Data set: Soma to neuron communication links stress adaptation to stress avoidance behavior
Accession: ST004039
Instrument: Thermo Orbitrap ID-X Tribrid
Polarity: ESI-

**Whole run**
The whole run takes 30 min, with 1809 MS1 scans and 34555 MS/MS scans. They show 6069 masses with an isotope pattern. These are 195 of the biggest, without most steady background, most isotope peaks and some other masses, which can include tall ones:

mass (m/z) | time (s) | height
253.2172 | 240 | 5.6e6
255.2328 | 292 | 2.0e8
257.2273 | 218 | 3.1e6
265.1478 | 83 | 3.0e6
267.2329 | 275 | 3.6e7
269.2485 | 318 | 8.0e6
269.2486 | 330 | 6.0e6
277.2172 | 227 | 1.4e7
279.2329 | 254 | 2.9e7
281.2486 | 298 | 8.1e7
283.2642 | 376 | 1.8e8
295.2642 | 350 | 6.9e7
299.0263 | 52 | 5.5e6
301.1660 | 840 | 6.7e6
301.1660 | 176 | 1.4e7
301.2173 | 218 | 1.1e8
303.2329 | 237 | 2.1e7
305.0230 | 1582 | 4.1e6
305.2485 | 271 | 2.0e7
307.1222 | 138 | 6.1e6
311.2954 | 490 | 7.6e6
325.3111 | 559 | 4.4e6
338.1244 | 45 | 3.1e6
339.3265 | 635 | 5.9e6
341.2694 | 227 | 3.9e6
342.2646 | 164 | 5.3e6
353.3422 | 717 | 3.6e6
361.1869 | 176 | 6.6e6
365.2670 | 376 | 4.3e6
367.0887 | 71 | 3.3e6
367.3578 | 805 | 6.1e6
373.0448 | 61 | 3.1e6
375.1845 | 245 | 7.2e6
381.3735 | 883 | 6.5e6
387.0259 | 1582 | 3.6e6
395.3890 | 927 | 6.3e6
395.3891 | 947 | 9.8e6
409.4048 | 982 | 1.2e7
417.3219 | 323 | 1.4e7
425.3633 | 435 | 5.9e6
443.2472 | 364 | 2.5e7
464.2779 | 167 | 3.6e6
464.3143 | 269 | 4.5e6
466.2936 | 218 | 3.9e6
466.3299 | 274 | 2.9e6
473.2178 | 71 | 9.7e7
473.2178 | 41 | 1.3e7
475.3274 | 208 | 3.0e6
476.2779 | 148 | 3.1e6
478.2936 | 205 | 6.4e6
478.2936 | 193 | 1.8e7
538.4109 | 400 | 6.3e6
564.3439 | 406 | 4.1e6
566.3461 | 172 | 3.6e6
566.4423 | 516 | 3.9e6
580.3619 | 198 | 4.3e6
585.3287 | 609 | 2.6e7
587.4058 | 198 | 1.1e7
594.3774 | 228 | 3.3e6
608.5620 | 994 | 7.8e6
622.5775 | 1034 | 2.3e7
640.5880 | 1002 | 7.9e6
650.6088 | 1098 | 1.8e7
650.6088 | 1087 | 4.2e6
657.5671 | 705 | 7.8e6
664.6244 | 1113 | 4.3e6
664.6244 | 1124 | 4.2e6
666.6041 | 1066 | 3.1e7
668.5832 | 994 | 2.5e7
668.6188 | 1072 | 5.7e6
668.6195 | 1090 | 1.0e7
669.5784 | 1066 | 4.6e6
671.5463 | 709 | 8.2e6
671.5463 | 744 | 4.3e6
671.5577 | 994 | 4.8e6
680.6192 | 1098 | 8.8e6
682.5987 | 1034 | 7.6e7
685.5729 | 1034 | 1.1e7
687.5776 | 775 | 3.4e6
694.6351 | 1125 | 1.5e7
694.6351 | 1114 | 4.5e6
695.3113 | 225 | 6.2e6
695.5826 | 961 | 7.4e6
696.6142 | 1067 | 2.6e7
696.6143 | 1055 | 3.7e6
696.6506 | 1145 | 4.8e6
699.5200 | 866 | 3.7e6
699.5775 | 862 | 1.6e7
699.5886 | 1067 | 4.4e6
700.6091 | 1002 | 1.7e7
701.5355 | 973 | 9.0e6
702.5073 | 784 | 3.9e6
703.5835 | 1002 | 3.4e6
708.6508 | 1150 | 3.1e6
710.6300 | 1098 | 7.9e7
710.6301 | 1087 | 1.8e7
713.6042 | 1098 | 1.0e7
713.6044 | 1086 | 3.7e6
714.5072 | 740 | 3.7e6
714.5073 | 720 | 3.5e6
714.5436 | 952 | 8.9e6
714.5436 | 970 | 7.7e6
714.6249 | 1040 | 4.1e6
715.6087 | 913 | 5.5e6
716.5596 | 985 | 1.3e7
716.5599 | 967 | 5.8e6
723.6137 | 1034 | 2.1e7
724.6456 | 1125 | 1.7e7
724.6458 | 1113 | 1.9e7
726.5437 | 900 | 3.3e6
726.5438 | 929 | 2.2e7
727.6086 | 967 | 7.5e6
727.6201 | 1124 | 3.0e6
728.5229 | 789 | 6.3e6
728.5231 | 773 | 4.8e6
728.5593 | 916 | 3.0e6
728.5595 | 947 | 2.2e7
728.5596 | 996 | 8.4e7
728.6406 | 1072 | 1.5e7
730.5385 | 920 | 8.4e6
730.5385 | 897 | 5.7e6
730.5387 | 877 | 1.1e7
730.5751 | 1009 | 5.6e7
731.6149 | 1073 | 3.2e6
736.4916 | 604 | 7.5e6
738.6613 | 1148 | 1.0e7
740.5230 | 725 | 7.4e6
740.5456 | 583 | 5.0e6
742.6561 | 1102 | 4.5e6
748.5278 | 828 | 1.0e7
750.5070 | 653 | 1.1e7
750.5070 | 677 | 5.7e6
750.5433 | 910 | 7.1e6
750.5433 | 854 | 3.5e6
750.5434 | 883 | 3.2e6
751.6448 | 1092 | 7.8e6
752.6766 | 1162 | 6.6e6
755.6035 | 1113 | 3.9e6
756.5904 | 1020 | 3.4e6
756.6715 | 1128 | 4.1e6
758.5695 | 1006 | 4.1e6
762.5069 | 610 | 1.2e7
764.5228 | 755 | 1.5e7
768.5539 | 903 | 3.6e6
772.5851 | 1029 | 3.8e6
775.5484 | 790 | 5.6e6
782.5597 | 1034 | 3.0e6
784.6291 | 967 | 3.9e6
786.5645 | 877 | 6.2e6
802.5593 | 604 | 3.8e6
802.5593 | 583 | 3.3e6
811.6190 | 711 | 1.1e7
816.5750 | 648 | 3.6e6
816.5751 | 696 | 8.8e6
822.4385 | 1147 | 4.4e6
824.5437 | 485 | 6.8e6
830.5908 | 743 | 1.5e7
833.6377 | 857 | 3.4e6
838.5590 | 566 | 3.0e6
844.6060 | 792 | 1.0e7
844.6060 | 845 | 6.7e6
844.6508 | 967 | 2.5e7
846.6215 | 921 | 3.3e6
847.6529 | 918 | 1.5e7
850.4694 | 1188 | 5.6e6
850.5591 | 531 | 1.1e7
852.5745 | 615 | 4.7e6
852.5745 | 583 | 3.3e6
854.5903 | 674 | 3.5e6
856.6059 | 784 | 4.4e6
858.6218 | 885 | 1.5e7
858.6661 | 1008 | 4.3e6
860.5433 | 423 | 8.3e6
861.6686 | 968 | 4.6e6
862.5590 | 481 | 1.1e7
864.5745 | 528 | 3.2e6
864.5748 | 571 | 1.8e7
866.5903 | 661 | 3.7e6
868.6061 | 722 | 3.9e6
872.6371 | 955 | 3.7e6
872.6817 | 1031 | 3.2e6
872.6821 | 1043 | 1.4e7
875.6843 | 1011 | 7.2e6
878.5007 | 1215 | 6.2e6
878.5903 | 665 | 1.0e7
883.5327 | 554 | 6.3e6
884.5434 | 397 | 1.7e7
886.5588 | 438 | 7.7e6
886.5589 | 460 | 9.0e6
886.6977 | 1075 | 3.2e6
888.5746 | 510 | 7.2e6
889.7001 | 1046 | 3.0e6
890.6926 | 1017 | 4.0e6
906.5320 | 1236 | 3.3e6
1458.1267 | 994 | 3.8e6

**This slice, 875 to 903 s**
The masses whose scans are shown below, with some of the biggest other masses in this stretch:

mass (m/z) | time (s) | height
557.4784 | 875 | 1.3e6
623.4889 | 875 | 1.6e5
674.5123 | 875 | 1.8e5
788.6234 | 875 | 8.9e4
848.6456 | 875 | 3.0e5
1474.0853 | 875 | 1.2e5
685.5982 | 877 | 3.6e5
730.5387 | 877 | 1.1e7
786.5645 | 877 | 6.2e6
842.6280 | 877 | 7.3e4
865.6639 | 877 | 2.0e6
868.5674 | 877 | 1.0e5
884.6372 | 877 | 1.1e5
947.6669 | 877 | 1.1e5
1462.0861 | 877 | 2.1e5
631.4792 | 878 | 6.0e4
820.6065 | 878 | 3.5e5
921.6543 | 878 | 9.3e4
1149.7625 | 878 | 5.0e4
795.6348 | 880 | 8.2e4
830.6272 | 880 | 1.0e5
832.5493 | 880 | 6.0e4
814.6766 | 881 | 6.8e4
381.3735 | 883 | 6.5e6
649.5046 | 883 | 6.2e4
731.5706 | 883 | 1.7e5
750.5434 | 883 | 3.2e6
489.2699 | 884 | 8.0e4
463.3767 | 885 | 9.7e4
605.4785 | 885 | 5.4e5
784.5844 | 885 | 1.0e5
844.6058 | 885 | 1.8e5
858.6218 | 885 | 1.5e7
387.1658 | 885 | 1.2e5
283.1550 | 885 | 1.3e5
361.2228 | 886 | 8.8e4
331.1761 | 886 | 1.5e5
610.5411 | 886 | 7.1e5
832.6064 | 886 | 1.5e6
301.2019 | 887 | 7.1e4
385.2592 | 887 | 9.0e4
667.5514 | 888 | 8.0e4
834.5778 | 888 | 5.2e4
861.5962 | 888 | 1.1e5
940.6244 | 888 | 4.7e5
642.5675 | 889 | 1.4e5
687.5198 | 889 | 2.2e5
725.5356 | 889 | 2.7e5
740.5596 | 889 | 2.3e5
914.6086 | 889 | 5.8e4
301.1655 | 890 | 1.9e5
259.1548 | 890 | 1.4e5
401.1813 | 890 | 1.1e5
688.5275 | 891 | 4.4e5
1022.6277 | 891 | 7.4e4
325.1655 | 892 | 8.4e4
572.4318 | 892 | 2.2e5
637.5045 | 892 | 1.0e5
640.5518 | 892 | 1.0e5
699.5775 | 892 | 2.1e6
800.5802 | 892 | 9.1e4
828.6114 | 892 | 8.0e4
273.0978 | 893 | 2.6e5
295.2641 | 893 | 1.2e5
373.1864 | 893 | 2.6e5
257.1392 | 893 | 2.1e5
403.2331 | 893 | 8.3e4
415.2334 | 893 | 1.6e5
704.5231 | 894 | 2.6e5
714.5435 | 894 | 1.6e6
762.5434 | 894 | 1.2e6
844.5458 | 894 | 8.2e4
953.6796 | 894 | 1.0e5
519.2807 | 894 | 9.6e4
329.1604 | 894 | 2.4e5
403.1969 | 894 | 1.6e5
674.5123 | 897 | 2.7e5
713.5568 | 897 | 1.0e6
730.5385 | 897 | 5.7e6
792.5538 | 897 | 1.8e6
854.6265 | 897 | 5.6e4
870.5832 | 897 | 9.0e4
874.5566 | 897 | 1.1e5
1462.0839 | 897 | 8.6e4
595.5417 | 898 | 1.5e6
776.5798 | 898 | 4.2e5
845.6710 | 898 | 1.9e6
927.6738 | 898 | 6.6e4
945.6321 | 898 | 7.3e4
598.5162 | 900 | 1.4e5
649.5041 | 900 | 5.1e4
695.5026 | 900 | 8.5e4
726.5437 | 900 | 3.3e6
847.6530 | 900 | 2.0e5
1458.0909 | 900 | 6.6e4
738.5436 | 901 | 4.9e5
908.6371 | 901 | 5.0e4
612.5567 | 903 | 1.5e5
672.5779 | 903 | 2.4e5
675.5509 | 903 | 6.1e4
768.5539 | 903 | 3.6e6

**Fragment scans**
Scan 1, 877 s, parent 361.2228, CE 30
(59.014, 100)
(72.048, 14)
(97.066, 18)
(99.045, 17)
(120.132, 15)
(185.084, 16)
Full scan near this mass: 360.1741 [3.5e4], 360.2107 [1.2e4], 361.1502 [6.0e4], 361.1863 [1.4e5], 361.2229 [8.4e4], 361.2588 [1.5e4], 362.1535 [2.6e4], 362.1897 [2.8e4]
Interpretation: Ion formula C18H33O7-; adduct and structure open. (p = 0.96).
Peak assignments: 99.045: C5H7O2- | 97.066: C6H9O- | 59.014: C2H3O2-

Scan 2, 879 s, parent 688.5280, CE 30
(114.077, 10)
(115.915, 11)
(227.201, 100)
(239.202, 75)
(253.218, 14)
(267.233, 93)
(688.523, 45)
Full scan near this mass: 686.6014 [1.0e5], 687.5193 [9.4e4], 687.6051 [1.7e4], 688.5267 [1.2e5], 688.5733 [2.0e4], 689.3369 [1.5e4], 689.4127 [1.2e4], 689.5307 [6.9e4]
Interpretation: Ion formula C38H75NO7P-; adduct and structure open. (p = 0.98). Likely class: Glycerophospholipids.
Peak assignments: 688.523: C38H75NO7P- (precursor) | 267.233: C17H31O2- | 253.218: C16H29O2- | 239.202: C15H27O2- | 227.201: C14H27O2-

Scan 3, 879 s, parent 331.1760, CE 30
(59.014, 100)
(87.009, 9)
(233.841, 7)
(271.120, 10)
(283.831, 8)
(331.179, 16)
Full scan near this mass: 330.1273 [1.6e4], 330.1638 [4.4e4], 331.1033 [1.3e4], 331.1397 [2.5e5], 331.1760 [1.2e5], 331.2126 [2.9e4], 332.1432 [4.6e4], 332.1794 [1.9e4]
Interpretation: Ion formula C16H27O7-; adduct and structure open. (p = 0.98).
Peak assignments: 331.179: C16H27O7- (precursor) | 87.009: C3H3O3- | 59.014: C2H3O2-

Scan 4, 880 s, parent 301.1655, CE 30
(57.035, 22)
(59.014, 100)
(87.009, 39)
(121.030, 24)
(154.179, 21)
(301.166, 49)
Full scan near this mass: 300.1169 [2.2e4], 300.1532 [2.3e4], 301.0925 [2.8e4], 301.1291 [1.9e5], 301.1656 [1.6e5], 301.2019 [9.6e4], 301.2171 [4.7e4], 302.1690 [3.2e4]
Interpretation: Ion formula C15H25O6-; adduct and structure open. (p = 0.99).
Peak assignments: 301.166: C15H25O6- (precursor) | 121.030: C7H5O2- | 87.009: C3H3O3- | 59.014: C2H3O2- | 57.035: C3H5O-

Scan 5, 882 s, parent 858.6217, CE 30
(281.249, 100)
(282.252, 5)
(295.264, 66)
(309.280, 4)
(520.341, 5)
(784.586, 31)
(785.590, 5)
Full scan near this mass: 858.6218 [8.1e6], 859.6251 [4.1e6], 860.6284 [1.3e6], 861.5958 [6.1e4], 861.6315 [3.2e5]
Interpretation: Level 3: PC 18:1_19:1 | C45H86NO8P | [M+CH3COO]-.
Peak assignments: 784.586: C44H83NO8P- (C3H6O2 lost) | 520.341: C26H51NO7P- | 309.280: C20H37O2- | 295.264: C19H35O2- | 281.249: C18H33O2-

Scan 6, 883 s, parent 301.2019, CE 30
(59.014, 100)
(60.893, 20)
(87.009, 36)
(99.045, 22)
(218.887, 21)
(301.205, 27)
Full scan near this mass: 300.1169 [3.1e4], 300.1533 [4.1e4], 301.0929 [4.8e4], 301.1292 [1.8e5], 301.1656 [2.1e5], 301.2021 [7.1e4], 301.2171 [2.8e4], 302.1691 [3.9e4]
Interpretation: Ion formula C16H29O5-; adduct and structure open. (p = 0.90).
Peak assignments: 301.205: C16H29O5- (precursor) | 99.045: C5H7O2- | 87.009: C3H3O3- | 59.014: C2H3O2-

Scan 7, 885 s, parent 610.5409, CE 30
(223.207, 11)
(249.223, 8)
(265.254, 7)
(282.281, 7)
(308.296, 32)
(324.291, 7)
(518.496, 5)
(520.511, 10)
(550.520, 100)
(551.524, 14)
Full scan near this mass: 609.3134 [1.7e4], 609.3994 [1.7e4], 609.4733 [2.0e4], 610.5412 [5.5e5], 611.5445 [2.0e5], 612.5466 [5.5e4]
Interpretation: C37H72NO5-; most likely C35H69NO3 as [M+CH3COO]-. No structure assigned. (p = 0.99). Likely class: Sphingolipids.
Peak assignments: 550.520: C35H68NO3- (C2H4O2 lost) | 520.511: C34H66NO2- (C3H6O3 lost) | 518.496: C34H64NO2- (C3H8O3 lost) | 324.291: C20H38NO2- | 308.296: C20H38NO- | 282.281: C18H36NO- | 265.254: C18H33O- | 249.223: C17H29O- | 223.207: C15H27O-

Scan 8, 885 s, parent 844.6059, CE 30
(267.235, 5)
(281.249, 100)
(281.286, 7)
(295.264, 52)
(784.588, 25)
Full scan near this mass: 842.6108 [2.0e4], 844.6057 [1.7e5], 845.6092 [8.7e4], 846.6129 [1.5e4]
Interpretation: [M+HCOO]- of PC 18:1_19:1, C45H86NO8P (rule-based lipid annotation).
Peak assignments: 784.588: C44H83NO8P- (C2H4O2 lost) | 295.264: C19H35O2- | 281.286: C19H37O- | 281.249: C18H33O2-

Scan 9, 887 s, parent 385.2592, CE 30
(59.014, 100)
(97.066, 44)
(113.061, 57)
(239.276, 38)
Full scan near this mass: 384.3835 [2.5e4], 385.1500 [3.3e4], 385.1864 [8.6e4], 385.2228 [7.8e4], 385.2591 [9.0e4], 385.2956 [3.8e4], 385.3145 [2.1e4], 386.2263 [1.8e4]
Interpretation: Ion formula C21H37O6-; adduct and structure open. (p = 0.91).
Peak assignments: 113.061: C6H9O2- | 97.066: C6H9O- | 59.014: C2H3O2-

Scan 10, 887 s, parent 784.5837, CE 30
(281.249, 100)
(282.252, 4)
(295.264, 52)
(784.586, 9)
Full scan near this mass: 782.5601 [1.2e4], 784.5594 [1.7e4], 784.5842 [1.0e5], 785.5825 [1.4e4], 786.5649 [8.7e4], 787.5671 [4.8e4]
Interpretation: C44H83NO8P-; most likely C44H84NO8P as [M-H]-. No structure assigned. (p = 0.99). Likely class: Glycerophospholipids.
Peak assignments: 784.586: C44H83NO8P- (precursor) | 295.264: C19H35O2- | 281.249: C18H33O2-

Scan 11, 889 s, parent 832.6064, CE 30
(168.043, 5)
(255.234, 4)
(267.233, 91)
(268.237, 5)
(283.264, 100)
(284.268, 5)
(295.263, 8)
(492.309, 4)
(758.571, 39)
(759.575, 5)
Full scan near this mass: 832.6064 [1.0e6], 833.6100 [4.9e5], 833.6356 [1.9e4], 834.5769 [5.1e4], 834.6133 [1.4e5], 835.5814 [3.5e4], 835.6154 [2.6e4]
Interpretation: Lipid: PC 17:1_18:0 (C43H84NO8P, [M+CH3COO]-). Chain lengths come from the fragments; sn-positions and double-bond positions are open.
Peak assignments: 758.571: C42H81NO8P- (C3H6O2 lost) | 492.309: C24H47NO7P- | 295.263: C19H35O2- | 283.264: C18H35O2- | 267.233: C17H31O2- | 168.043: C4H11NO4P-

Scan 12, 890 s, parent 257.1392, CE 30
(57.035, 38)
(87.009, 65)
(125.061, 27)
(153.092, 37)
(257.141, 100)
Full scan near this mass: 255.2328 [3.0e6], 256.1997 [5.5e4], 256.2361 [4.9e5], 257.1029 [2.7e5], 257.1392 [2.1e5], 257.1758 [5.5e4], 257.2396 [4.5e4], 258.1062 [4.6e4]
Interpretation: Ion formula C13H21O5-; adduct and structure open. (p = 0.97).
Peak assignments: 257.141: C13H21O5- (precursor) | 153.092: C9H13O2- | 125.061: C7H9O2- | 87.009: C3H3O3- | 57.035: C3H5O-

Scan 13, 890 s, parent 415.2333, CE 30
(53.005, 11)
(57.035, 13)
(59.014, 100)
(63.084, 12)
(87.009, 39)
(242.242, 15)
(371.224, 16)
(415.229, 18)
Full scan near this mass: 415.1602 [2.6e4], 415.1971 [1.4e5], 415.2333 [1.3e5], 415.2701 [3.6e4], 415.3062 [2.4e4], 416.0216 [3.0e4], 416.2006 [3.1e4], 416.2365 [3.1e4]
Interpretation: Ion formula C21H35O8-; adduct and structure open. (p = 0.99).
Peak assignments: 415.229: C21H35O8- (precursor) | 87.009: C3H3O3- | 59.014: C2H3O2- | 57.035: C3H5O-

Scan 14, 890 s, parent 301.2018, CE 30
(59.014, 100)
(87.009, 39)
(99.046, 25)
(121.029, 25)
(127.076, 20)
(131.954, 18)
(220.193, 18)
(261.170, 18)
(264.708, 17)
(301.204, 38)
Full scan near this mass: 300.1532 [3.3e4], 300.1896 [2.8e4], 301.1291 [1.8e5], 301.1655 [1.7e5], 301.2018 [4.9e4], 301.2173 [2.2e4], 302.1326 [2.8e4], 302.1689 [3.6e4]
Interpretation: Ion formula probably C16H29O5-. (p = 0.77) The spectrum may be mixed.
Peak assignments: 301.204: C16H29O5- (precursor) | 127.076: C7H11O2- | 121.029: C7H5O2- | 99.046: C5H7O2- | 87.009: C3H3O3- | 59.014: C2H3O2-

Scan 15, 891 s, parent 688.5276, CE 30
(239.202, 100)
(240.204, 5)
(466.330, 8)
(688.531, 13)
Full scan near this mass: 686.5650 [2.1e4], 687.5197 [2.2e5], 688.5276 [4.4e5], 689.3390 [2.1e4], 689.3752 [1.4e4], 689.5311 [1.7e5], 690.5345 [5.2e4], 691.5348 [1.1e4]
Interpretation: Ion formula C38H75NO7P-; adduct and structure open. (p = 0.96).
Peak assignments: 688.531: C38H75NO7P- (precursor) | 466.330: C23H49NO6P- | 239.202: C15H27O2-

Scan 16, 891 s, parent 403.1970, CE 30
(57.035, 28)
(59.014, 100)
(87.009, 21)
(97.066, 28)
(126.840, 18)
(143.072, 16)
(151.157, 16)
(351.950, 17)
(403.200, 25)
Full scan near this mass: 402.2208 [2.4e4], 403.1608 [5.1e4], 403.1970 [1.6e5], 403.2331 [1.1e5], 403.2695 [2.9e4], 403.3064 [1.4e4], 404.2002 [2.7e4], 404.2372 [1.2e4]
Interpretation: Ion formula C19H31O9-; adduct and structure open. (p = 1.00).
Peak assignments: 403.200: C19H31O9- (precursor) | 143.072: C7H11O3- | 97.066: C6H9O- | 87.009: C3H3O3- | 59.014: C2H3O2- | 57.035: C3H5O-

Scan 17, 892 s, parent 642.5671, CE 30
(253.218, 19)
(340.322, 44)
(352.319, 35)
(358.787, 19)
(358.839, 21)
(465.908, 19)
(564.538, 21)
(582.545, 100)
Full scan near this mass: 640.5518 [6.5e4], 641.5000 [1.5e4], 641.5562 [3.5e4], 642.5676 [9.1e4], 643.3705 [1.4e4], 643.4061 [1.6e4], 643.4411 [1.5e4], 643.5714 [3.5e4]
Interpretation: Ion formula C38H76NO6-; adduct and structure open.

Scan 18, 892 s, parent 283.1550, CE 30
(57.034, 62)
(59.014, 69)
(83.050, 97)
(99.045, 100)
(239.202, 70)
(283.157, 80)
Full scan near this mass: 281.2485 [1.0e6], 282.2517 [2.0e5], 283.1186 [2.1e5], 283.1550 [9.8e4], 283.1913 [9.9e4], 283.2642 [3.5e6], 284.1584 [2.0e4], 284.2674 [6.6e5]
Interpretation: Ion formula C15H23O5-; adduct and structure open. (p = 1.00).
Peak assignments: 283.157: C15H23O5- (precursor) | 99.045: C5H7O2- | 83.050: C5H7O- | 59.014: C2H3O2- | 57.034: C3H5O-

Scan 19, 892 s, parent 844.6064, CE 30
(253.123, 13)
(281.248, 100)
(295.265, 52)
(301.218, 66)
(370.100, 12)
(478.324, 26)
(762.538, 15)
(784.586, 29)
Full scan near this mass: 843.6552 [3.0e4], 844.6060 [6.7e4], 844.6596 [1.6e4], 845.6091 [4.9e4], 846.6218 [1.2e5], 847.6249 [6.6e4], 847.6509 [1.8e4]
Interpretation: The fragments point to phosphatidylcholine: PC 18:1_19:1, C45H86NO8P, [M+HCOO]-.
Peak assignments: 784.586: C44H83NO8P- (C2H4O2 lost) | 301.218: C20H29O2- | 295.265: C19H35O2- | 281.248: C18H33O2- | 253.123: C17H17O2-

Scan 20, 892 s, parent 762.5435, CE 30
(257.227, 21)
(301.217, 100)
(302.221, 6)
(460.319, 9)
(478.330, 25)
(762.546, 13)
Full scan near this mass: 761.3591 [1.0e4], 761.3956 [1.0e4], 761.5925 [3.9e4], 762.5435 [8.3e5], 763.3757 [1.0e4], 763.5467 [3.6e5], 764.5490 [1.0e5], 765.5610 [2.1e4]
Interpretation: Ion formula C44H77NO7P-; adduct and structure open. (p = 0.99).
Peak assignments: 762.546: C44H77NO7P- (precursor) | 478.330: C24H49NO6P- | 460.319: C24H47NO5P- | 301.217: C20H29O2- | 257.227: C19H29-

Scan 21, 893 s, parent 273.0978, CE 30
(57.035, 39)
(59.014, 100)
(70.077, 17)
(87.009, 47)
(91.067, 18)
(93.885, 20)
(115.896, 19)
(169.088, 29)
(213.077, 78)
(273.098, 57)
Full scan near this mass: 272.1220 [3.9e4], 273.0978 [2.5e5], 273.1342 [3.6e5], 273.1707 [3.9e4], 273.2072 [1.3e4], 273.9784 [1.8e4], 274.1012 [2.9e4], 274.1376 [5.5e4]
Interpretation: Ion formula C12H17O7-; adduct and structure open. (p = 0.99).
Peak assignments: 273.098: C12H17O7- (precursor) | 213.077: C10H13O5- (C2H4O2 lost) | 87.009: C3H3O3- | 59.014: C2H3O2- | 57.035: C3H5O-

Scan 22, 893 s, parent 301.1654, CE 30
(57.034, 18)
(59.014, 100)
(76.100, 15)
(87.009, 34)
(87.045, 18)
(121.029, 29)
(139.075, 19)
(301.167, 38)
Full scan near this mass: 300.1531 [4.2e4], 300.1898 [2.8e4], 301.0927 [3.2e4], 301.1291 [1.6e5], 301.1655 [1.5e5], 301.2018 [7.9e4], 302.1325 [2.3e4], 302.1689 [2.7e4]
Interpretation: Ion formula C15H25O6-; adduct and structure open. (p = 0.99).
Peak assignments: 301.167: C15H25O6- (precursor) | 121.029: C7H5O2- | 87.045: C4H7O2- | 87.009: C3H3O3- | 59.014: C2H3O2- | 57.034: C3H5O-

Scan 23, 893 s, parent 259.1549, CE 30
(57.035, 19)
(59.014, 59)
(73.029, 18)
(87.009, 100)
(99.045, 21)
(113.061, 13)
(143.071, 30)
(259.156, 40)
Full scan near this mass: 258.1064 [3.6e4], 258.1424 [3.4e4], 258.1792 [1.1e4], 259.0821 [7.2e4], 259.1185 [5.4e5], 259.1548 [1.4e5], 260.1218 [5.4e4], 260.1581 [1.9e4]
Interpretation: Ion formula C13H23O5-; adduct and structure open. (p = 1.00).
Peak assignments: 259.156: C13H23O5- (precursor) | 143.071: C7H11O3- | 113.061: C6H9O2- | 99.045: C5H7O2- | 87.009: C3H3O3- | 73.029: C3H5O2- | 59.014: C2H3O2- | 57.035: C3H5O-

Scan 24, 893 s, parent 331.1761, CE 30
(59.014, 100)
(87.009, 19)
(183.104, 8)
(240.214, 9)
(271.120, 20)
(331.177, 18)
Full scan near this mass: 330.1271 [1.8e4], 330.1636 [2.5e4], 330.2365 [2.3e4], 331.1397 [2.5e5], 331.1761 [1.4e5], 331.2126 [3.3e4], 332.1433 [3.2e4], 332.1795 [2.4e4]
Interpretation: Ion formula C16H27O7-; adduct and structure open. (p = 0.98).
Peak assignments: 331.177: C16H27O7- (precursor) | 183.104: C10H15O3- | 87.009: C3H3O3- | 59.014: C2H3O2-

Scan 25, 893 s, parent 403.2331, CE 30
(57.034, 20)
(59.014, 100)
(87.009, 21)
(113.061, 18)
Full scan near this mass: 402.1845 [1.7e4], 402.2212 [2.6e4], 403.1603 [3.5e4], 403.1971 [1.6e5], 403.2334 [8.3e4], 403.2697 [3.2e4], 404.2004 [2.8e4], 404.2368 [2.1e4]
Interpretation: Ion formula C20H35O8-; adduct and structure open. (p = 0.99).
Peak assignments: 113.061: C6H9O2- | 87.009: C3H3O3- | 59.014: C2H3O2- | 57.034: C3H5O-

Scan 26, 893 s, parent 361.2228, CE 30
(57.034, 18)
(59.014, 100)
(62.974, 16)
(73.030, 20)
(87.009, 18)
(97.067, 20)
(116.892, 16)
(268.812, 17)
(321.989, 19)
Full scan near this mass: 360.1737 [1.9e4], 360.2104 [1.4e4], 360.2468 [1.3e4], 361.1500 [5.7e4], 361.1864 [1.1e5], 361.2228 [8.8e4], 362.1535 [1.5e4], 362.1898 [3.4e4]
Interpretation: Ion formula C18H33O7-; adduct and structure open. (p = 0.98).
Peak assignments: 97.067: C6H9O- | 87.009: C3H3O3- | 73.030: C3H5O2- | 59.014: C2H3O2- | 57.034: C3H5O-

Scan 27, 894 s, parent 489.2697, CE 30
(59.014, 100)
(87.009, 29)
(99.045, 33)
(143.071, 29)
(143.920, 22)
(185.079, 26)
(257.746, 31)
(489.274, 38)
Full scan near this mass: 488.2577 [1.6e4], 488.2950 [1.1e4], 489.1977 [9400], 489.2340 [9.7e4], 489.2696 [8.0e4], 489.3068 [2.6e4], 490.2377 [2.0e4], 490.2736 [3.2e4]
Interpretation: Ion formula C24H41O10-; adduct and structure open. (p = 0.90).
Peak assignments: 489.274: C24H41O10- (precursor) | 143.071: C7H11O3- | 99.045: C5H7O2- | 87.009: C3H3O3- | 59.014: C2H3O2-

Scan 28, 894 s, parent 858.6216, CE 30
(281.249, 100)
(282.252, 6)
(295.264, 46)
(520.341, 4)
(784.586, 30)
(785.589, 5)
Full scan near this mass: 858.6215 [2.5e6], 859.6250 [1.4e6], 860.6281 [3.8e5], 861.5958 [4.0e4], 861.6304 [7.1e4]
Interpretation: PC 18:1_19:1, C45H86NO8P, [M+CH3COO]-; phosphatidylcholine by its class-specific fragments. Double-bond positions are not determined.
Peak assignments: 784.586: C44H83NO8P- (C3H6O2 lost) | 520.341: C26H51NO7P- | 295.264: C19H35O2- | 281.249: C18H33O2-

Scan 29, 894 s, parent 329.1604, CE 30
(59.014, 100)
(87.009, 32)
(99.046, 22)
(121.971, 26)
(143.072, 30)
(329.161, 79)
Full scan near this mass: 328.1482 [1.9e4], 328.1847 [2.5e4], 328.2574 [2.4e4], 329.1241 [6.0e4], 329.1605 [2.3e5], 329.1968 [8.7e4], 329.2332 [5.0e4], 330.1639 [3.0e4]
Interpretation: Ion formula probably C16H25O7-. (p = 0.75).
Peak assignments: 329.161: C16H25O7- (precursor) | 143.072: C7H11O3- | 99.046: C5H7O2- | 87.009: C3H3O3- | 59.014: C2H3O2-

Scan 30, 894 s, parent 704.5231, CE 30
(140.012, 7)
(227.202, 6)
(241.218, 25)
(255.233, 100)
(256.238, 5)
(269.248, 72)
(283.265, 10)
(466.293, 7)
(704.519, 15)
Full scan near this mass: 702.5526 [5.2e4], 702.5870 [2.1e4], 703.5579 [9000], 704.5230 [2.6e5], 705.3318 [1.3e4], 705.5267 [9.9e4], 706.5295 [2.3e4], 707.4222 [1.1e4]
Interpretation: Fragments are those of a phosphatidylethanolamine. Mass fits PE 16:0_17:0, C38H76NO8P, as [M-H]-.
Peak assignments: 704.519: C38H75NO8P- (precursor) | 466.293: C22H45NO7P- | 283.265: C18H35O2- | 269.248: C17H33O2- | 255.233: C16H31O2- | 241.218: C15H29O2- | 227.202: C14H27O2- | 140.012: C2H7NO4P-

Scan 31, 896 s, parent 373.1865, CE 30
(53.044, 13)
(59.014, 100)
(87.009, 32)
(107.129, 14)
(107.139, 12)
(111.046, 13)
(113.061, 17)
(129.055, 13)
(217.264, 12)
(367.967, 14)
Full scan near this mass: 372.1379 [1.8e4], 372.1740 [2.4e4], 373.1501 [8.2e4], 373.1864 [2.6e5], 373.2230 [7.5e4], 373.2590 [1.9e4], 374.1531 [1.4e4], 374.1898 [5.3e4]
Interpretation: Ion formula C18H29O8-; adduct and structure open. (p = 0.98).
Peak assignments: 129.055: C6H9O3- | 113.061: C6H9O2- | 111.046: C6H7O2- | 87.009: C3H3O3- | 59.014: C2H3O2-

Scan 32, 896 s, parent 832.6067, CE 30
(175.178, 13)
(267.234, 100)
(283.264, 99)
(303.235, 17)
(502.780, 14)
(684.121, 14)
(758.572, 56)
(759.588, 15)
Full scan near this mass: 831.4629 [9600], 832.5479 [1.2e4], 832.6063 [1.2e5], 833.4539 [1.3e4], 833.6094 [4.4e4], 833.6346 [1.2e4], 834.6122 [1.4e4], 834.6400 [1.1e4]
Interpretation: PC 17:1_18:0, C43H84NO8P, [M+CH3COO]-; phosphatidylcholine by its class-specific fragments.
Peak assignments: 758.572: C42H81NO8P- (C3H6O2 lost) | 283.264: C18H35O2- | 267.234: C17H31O2-

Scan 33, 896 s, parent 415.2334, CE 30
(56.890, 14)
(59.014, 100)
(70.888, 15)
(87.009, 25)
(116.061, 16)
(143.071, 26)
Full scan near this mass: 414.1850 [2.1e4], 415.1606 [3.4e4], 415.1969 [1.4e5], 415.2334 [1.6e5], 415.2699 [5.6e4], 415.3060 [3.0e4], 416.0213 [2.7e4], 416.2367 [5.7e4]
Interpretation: Ion formula C21H35O8-; adduct and structure open. (p = 0.98).
Peak assignments: 143.071: C7H11O3- | 87.009: C3H3O3- | 59.014: C2H3O2-

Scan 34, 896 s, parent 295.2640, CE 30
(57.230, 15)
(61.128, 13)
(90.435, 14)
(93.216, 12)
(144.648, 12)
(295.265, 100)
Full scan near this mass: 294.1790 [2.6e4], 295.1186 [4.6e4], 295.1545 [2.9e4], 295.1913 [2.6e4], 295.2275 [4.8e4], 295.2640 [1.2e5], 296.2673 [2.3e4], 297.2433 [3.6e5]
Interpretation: Ion formula probably C19H35O2-. A better scan would help confirm this. The spectrum may be mixed.

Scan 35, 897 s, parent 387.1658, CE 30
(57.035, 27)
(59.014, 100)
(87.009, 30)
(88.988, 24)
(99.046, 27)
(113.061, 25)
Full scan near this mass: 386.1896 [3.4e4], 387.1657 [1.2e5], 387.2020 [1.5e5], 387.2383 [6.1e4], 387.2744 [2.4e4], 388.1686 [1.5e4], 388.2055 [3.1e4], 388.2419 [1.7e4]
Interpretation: Ion formula C18H27O9-; adduct and structure open. (p = 0.99).
Peak assignments: 113.061: C6H9O2- | 99.046: C5H7O2- | 88.988: C2HO4- | 87.009: C3H3O3- | 59.014: C2H3O2- | 57.035: C3H5O-

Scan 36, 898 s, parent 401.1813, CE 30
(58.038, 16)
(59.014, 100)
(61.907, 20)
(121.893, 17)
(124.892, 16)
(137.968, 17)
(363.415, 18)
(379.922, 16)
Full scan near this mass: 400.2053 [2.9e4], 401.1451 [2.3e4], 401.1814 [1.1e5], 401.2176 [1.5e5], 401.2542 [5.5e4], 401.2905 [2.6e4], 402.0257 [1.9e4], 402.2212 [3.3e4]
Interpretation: Ion formula probably C19H29O9-. A better scan would help confirm this. Much of the strong signal is not assigned to this ion. The spectrum may be mixed.

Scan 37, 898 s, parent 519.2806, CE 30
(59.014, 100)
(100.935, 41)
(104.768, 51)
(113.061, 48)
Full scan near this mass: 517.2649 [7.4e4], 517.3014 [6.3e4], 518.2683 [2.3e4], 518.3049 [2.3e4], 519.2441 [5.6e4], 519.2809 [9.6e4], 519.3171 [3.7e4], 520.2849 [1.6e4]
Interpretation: Ion formula probably C25H43O11-. Another ion of the same compound would help confirm this. (p = 0.76).
Peak assignments: 113.061: C6H9O2- | 59.014: C2H3O2-

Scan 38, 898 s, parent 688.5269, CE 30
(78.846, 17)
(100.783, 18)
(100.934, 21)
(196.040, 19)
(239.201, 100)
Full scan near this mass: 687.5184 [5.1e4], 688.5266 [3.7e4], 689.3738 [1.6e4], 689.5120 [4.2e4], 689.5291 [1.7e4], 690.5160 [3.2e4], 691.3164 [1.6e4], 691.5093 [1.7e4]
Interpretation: Tentatively the lipid PE O-33:1 (C38H76NO7P, [M-H]-). A better scan would help confirm this. (p = 0.61).
Peak assignments: 239.201: C15H27O2-

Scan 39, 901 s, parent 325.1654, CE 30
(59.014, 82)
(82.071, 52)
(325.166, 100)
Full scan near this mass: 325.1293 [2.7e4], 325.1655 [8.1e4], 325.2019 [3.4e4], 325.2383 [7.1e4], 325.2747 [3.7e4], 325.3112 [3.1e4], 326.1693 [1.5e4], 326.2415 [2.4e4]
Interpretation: Ion formula C17H25O6-; adduct and structure open. Another ion of the same compound would help confirm this. (p = 0.92).
Peak assignments: 325.166: C17H25O6- (precursor) | 59.014: C2H3O2-

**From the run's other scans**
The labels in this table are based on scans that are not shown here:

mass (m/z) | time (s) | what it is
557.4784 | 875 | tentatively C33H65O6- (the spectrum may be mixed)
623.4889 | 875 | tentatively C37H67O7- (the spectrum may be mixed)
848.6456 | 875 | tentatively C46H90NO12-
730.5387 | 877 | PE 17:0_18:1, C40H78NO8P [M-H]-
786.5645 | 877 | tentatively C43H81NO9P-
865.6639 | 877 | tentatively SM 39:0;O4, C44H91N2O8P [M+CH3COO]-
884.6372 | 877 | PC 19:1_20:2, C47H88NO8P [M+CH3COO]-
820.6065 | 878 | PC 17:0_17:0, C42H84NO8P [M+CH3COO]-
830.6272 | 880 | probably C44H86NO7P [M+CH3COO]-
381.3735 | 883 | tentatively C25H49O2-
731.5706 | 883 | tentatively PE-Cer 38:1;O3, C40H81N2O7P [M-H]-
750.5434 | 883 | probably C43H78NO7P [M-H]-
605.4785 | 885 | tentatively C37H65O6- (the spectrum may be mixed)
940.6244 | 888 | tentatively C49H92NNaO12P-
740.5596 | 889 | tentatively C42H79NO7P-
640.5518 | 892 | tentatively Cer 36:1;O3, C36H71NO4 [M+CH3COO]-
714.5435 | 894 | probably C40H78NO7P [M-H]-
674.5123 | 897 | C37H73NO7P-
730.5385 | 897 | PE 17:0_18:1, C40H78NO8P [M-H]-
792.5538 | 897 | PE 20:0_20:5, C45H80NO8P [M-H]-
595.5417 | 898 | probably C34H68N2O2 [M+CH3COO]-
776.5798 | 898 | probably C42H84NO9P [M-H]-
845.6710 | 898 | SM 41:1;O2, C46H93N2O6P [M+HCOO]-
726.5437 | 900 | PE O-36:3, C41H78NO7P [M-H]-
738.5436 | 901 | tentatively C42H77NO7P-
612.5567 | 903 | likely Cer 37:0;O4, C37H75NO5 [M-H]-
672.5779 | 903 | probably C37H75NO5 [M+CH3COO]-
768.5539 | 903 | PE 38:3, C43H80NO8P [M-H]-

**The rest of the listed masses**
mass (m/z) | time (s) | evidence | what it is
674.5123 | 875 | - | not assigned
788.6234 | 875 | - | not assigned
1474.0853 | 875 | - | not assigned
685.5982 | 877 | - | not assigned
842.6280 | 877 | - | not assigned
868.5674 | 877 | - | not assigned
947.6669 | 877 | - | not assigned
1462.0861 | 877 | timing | probably [2M-H]- of the molecule that gives 730.5387 (PE 17:0_18:1)
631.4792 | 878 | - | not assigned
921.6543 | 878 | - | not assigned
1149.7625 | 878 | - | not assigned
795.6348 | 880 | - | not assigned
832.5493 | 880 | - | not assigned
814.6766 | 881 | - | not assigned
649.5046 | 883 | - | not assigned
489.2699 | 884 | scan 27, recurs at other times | C24H41O10- (perhaps background, or a peak's tail)
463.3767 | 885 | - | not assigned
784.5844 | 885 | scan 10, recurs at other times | probably C44H84NO8P [M-H]- (perhaps background, or a peak's tail)
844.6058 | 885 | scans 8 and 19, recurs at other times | PC 18:1_19:1, C45H86NO8P [M+HCOO]- (perhaps background, or a peak's tail)
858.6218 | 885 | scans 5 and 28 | PC 18:1_19:1, C45H86NO8P [M+CH3COO]-
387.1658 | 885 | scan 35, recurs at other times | C18H27O9- (perhaps background, or a peak's tail)
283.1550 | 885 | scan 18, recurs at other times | C15H23O5- (perhaps background, or a peak's tail)
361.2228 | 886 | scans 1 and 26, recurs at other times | C18H33O7- (perhaps background, or a peak's tail)
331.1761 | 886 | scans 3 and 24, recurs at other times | C16H27O7- (perhaps background, or a peak's tail)
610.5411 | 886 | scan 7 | probably C35H69NO3 [M+CH3COO]-
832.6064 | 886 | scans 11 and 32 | PC 17:1_18:0, C43H84NO8P [M+CH3COO]-
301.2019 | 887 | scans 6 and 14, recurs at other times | C16H29O5- (perhaps background, or a peak's tail)
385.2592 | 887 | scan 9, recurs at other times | C21H37O6- (perhaps background, or a peak's tail)
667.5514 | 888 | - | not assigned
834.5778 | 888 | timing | probably [M+Cl]- of the molecule that gives 858.6218 (PC 18:1_19:1)
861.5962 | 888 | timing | probably [M+NO3]- of the molecule that gives 858.6218 (PC 18:1_19:1)
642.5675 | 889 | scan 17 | probably C38H76NO6-
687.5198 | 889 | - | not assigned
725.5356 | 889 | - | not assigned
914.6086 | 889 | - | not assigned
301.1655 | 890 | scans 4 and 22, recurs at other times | C15H25O6- (perhaps background, or a peak's tail)
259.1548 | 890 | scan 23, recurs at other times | C13H23O5- (perhaps background, or a peak's tail)
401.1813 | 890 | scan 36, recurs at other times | tentatively C19H29O9- (the spectrum may be mixed) (perhaps background, or a peak's tail)
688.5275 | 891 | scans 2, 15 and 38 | tentatively PE O-33:1, C38H76NO7P [M-H]-
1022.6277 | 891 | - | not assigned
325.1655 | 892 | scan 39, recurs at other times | probably C17H25O6- (perhaps background, or a peak's tail)
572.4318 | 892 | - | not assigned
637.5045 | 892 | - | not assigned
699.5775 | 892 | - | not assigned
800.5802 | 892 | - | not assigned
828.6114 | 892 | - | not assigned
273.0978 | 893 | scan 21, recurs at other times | C12H17O7- (perhaps background, or a peak's tail)
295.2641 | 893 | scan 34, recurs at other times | tentatively C19H35O2- (the spectrum may be mixed) (perhaps background, or a peak's tail)
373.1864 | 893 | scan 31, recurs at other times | C18H29O8- (perhaps background, or a peak's tail)
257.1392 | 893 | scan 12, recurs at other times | C13H21O5- (perhaps background, or a peak's tail)
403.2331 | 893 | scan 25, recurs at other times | C20H35O8- (perhaps background, or a peak's tail)
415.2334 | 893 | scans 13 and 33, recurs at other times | C21H35O8- (perhaps background, or a peak's tail)
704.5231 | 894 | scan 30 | PE 16:0_17:0, C38H76NO8P [M-H]-
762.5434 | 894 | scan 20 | C44H77NO7P-
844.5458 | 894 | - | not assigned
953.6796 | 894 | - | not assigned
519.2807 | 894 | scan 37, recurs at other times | tentatively C25H43O11- (perhaps background, or a peak's tail)
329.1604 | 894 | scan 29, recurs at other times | tentatively C16H25O7- (perhaps background, or a peak's tail)
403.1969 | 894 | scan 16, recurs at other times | C19H31O9- (perhaps background, or a peak's tail)
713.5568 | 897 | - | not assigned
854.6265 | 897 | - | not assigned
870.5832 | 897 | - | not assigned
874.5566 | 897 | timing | probably [M-H+CH3COONa]- of the molecule that gives 792.5538 (PE 20:0_20:5)
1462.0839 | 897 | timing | probably [2M-H]- of the molecule that gives 730.5385 (PE 17:0_18:1)
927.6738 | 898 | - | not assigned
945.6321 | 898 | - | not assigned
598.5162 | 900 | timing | probably [M+NO3]- of the molecule that gives 595.5417 (C34H68N2O2)
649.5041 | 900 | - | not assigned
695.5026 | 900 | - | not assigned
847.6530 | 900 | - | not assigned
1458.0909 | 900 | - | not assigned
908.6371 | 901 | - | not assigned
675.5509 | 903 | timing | probably [M+NO3]- of the molecule that gives 612.5567 (likely Cer 37:0;O4)

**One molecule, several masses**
- At 877 s, 2 masses probably come from one molecule, PE 17:0_18:1 (C40H78NO8P): 730.5387 [M-H]- and 1462.0861 [2M-H]-.
- At 885 s, 3 masses probably come from one molecule, PC 18:1_19:1 (C45H86NO8P): 858.6218 [M+CH3COO]-, 834.5778 [M+Cl]- and 861.5962 [M+NO3]-.
- At 897 s, 2 masses probably come from one molecule, PE 17:0_18:1 (C40H78NO8P): 730.5385 [M-H]- and 1462.0839 [2M-H]-.
- At 897 s, 2 masses probably come from one molecule, PE 20:0_20:5 (C45H80NO8P): 792.5538 [M-H]- and 874.5566 [M-H+CH3COONa]-.
- At 898 s, 2 masses probably come from one molecule, C34H68N2O2: 595.5417 [M+CH3COO]- and 598.5162 [M+NO3]-.
- At 903 s, 2 masses probably come from one molecule, likely Cer 37:0;O4 (C37H75NO5): 612.5567 [M-H]- and 675.5509 [M+NO3]-.